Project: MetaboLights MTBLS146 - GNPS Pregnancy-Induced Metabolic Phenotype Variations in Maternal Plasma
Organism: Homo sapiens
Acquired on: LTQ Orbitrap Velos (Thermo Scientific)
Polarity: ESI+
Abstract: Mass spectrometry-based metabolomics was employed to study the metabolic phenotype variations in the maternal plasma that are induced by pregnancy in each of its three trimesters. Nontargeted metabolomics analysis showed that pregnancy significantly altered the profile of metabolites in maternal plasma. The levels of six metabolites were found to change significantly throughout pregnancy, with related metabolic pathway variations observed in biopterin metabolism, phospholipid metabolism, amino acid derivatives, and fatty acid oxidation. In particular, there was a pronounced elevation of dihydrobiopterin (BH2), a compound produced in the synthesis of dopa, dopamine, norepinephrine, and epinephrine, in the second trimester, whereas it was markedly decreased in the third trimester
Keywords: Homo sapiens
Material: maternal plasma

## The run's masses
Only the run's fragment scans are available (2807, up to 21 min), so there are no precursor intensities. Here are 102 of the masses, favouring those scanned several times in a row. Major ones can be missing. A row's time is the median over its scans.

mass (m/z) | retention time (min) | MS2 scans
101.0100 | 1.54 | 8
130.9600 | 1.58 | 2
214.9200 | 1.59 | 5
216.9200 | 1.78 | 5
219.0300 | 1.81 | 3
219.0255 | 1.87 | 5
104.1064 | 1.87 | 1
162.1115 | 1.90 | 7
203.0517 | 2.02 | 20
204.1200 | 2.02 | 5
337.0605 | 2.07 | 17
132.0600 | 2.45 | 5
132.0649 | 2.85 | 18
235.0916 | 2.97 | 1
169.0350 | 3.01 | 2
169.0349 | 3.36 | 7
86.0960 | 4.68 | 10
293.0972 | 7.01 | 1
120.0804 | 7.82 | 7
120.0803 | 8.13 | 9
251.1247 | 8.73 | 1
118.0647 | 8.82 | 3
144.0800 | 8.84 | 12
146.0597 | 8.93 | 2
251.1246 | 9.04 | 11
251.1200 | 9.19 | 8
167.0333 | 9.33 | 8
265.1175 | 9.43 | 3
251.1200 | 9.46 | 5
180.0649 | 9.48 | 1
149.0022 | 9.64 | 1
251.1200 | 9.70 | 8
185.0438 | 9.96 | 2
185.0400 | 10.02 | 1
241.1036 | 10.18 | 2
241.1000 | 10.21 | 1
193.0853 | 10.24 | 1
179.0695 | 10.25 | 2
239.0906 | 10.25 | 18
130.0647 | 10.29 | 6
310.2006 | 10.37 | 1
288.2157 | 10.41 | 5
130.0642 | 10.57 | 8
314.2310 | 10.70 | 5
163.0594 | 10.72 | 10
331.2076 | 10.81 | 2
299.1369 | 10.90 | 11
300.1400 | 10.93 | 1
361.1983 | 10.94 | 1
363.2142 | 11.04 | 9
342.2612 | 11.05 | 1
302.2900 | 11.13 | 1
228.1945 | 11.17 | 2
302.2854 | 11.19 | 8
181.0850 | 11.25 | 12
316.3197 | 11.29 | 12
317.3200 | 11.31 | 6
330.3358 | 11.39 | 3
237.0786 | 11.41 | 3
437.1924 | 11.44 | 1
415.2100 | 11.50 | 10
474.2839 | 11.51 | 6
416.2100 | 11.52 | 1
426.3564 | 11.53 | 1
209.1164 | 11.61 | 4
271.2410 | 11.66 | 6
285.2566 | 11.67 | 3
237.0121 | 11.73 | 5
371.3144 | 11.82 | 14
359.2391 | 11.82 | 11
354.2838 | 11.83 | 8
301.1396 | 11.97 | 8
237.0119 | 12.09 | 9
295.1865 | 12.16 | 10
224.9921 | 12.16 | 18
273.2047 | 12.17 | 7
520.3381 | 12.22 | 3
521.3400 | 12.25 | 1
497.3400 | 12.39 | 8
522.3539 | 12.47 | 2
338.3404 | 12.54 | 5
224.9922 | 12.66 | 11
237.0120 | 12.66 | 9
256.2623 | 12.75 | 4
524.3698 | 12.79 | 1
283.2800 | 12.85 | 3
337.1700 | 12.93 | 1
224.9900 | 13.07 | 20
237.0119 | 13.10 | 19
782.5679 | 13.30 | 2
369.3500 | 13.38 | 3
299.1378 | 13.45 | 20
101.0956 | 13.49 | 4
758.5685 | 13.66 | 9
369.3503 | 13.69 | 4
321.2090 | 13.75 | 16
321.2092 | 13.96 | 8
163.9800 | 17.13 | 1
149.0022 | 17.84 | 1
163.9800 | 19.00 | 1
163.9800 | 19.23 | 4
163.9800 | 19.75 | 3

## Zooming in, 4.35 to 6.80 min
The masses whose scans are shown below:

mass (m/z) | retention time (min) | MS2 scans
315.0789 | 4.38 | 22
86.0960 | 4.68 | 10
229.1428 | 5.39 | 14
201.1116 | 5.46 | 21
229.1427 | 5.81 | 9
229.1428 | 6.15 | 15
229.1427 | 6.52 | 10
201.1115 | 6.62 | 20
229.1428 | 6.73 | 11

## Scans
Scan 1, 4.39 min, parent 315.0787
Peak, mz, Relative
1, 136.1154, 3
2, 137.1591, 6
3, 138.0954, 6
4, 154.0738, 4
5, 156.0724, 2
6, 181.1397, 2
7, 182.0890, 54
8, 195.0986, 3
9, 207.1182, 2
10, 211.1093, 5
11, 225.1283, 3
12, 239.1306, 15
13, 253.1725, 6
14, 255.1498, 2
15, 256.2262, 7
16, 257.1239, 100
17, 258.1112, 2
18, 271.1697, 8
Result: Tentative composition C10H16N2NaO8+. This scan alone may not settle the call. Some main peaks are unassigned, so the spectrum may be mixed.

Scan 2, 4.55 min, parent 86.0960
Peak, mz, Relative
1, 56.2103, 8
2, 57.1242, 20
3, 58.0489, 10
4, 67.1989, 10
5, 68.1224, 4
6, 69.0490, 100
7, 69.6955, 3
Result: Tentative composition C5H12N+. This scan alone may not settle the call. Some main peaks are unassigned, so the spectrum may be mixed.

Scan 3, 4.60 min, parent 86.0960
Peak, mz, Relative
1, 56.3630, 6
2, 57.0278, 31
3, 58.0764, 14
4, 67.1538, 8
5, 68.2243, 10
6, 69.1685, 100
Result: Tentative composition C5H12N+. This scan alone may not settle the call. Some main peaks are unassigned, so the spectrum may be mixed.

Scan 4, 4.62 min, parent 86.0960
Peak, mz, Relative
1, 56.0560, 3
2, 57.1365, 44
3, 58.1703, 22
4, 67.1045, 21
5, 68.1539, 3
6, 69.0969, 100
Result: Tentative composition C5H12N+. This scan alone may not settle the call. Some main peaks are unassigned, so the spectrum may be mixed.

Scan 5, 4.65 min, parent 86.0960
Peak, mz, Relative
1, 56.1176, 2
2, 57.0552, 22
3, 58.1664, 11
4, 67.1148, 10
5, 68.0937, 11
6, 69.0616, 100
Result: Tentative composition C5H12N+. This scan alone may not settle the call. Some main peaks are unassigned, so the spectrum may be mixed.

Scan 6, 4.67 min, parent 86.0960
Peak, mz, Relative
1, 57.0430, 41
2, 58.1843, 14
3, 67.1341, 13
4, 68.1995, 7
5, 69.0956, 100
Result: Tentative composition C5H12N+. This scan alone may not settle the call. Some main peaks are unassigned, so the spectrum may be mixed.

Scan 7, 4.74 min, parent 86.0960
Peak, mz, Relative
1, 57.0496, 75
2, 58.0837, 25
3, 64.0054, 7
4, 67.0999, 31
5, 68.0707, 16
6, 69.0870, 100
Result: Tentative composition C5H12N+. This scan alone may not settle the call. Some main peaks are unassigned, so the spectrum may be mixed.

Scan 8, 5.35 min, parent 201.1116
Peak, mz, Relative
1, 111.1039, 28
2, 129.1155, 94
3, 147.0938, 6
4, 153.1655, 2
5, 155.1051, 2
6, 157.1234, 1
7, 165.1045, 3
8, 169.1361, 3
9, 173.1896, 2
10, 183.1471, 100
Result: Tentative composition C10H17O4+. This scan alone may not settle the call. Some main peaks are unassigned, so the spectrum may be mixed.

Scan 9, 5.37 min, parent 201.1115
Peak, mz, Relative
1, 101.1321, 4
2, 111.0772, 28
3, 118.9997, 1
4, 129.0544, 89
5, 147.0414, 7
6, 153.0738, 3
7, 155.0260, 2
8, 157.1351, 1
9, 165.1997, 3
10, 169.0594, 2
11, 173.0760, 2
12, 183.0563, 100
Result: Tentative composition C10H17O4+. This scan alone may not settle the call. Some main peaks are unassigned, so the spectrum may be mixed.

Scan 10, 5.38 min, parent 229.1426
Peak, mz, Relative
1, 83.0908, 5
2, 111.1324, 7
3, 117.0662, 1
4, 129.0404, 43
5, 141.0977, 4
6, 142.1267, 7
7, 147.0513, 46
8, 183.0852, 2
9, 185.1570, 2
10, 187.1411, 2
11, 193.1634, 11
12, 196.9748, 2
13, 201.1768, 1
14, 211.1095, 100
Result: Tentative composition C12H21O4+. This scan alone may not settle the call. Some main peaks are unassigned, so the spectrum may be mixed.

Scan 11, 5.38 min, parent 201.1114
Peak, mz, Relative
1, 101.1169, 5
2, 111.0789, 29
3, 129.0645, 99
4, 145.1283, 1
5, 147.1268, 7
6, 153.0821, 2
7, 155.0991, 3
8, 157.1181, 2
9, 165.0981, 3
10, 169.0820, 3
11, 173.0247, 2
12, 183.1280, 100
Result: Tentative composition C10H17O4+. This scan alone may not settle the call. Some main peaks are unassigned, so the spectrum may be mixed.

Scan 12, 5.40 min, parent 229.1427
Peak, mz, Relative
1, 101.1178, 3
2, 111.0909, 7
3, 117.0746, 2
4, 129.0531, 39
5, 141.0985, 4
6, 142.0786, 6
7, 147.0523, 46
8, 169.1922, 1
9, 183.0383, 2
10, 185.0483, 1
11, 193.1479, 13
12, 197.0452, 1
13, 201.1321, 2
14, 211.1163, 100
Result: Tentative composition C12H21O4+. This scan alone may not settle the call. Some main peaks are unassigned, so the spectrum may be mixed.

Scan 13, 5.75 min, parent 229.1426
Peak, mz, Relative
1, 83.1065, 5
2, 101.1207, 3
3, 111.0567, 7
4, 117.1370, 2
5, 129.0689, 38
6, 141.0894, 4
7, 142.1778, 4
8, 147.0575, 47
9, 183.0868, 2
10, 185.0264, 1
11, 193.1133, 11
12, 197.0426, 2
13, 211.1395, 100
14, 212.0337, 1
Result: Tentative composition C12H21O4+. This scan alone may not settle the call. Some main peaks are unassigned, so the spectrum may be mixed.

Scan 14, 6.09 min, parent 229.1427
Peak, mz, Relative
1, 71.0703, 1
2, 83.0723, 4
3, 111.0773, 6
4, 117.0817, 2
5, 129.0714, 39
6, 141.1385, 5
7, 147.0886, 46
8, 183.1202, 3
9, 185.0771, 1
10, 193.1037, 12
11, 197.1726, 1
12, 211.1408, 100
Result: Tentative composition C12H21O4+. This scan alone may not settle the call. Some main peaks are unassigned, so the spectrum may be mixed.

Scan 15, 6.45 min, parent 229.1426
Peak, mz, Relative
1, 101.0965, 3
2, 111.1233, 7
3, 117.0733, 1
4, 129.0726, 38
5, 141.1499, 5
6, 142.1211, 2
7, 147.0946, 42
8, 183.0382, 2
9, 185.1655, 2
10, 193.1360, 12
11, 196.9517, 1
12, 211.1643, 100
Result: The ion is C12H21O4+. This scan alone may not settle the call. Some main peaks are unassigned, so the spectrum may be mixed.

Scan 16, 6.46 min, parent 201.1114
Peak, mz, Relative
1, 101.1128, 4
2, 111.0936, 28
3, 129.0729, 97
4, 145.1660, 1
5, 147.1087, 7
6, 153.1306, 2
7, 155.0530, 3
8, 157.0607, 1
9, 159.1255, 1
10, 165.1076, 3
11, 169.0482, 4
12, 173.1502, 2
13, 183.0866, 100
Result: Tentative composition C10H17O4+. This scan alone may not settle the call. Some main peaks are unassigned, so the spectrum may be mixed.

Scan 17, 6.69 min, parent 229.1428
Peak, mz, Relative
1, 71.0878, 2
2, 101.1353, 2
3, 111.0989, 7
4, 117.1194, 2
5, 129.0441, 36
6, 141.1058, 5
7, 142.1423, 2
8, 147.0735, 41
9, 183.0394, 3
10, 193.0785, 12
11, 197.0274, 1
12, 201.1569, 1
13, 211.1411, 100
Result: Tentative composition C12H21O4+. This scan alone may not settle the call. Some main peaks are unassigned, so the spectrum may be mixed.

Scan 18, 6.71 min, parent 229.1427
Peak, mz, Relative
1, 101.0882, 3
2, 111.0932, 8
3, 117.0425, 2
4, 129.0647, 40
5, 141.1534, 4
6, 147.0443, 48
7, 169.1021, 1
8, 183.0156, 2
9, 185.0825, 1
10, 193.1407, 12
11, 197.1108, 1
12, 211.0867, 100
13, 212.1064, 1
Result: Tentative composition C12H21O4+. This scan alone may not settle the call. Some main peaks are unassigned, so the spectrum may be mixed.

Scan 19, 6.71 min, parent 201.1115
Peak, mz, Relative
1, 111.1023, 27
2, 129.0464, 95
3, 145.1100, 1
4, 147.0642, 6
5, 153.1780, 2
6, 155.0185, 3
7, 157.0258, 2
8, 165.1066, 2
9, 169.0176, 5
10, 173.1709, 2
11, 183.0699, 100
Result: Tentative composition C10H17O4+. This scan alone may not settle the call. Some main peaks are unassigned, so the spectrum may be mixed.

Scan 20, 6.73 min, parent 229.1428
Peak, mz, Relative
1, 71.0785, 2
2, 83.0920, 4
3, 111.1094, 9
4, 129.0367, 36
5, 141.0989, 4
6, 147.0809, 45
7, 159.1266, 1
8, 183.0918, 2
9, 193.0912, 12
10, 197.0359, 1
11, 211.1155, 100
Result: Tentative composition C12H21O4+. This scan alone may not settle the call. Some main peaks are unassigned, so the spectrum may be mixed.

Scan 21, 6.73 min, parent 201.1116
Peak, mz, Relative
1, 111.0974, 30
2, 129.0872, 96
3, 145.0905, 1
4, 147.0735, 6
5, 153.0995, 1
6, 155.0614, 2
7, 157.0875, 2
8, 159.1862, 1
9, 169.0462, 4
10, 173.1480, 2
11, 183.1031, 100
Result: Tentative composition C10H17O4+. This scan alone may not settle the call. Some main peaks are unassigned, so the spectrum may be mixed.

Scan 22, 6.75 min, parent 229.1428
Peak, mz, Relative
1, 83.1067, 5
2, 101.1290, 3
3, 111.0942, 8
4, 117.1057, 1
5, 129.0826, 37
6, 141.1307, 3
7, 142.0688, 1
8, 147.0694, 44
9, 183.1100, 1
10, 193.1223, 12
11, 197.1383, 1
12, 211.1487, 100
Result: Tentative composition C12H21O4+. This scan alone may not settle the call. Some main peaks are unassigned, so the spectrum may be mixed.

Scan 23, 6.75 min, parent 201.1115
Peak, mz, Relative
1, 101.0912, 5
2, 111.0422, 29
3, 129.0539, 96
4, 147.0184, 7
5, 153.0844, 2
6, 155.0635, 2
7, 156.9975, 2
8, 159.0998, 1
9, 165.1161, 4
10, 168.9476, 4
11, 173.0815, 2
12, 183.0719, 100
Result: Tentative composition C10H17O4+. This scan alone may not settle the call. Some main peaks are unassigned, so the spectrum may be mixed.

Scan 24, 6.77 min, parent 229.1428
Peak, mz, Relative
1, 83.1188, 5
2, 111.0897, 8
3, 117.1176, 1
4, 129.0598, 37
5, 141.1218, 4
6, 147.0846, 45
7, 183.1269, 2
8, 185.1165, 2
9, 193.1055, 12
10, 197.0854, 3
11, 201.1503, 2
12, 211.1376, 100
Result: Tentative composition C12H21O4+. This scan alone may not settle the call. Some main peaks are unassigned, so the spectrum may be mixed.

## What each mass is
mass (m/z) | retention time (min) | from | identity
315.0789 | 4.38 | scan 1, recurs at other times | tentatively C10H16N2NaO8+ (the spectrum may be mixed) (perhaps background, or a peak's tail)
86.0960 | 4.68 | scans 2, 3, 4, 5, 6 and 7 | tentatively C5H12N+ (the spectrum may be mixed)
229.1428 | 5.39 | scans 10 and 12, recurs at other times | tentatively C12H21O4+ (the spectrum may be mixed) (perhaps background, or a peak's tail)
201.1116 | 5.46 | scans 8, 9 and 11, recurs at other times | tentatively C10H17O4+ (the spectrum may be mixed) (perhaps background, or a peak's tail)
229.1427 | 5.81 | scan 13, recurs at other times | tentatively C12H21O4+ (the spectrum may be mixed) (perhaps background, or a peak's tail)
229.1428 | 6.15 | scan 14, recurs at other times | tentatively C12H21O4+ (the spectrum may be mixed) (perhaps background, or a peak's tail)
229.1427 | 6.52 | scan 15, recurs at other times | probably C12H21O4+ (the spectrum may be mixed) (perhaps background, or a peak's tail)
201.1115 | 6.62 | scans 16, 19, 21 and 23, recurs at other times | tentatively C10H17O4+ (the spectrum may be mixed) (perhaps background, or a peak's tail)
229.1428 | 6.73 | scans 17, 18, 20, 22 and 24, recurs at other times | tentatively C12H21O4+ (the spectrum may be mixed) (perhaps background, or a peak's tail)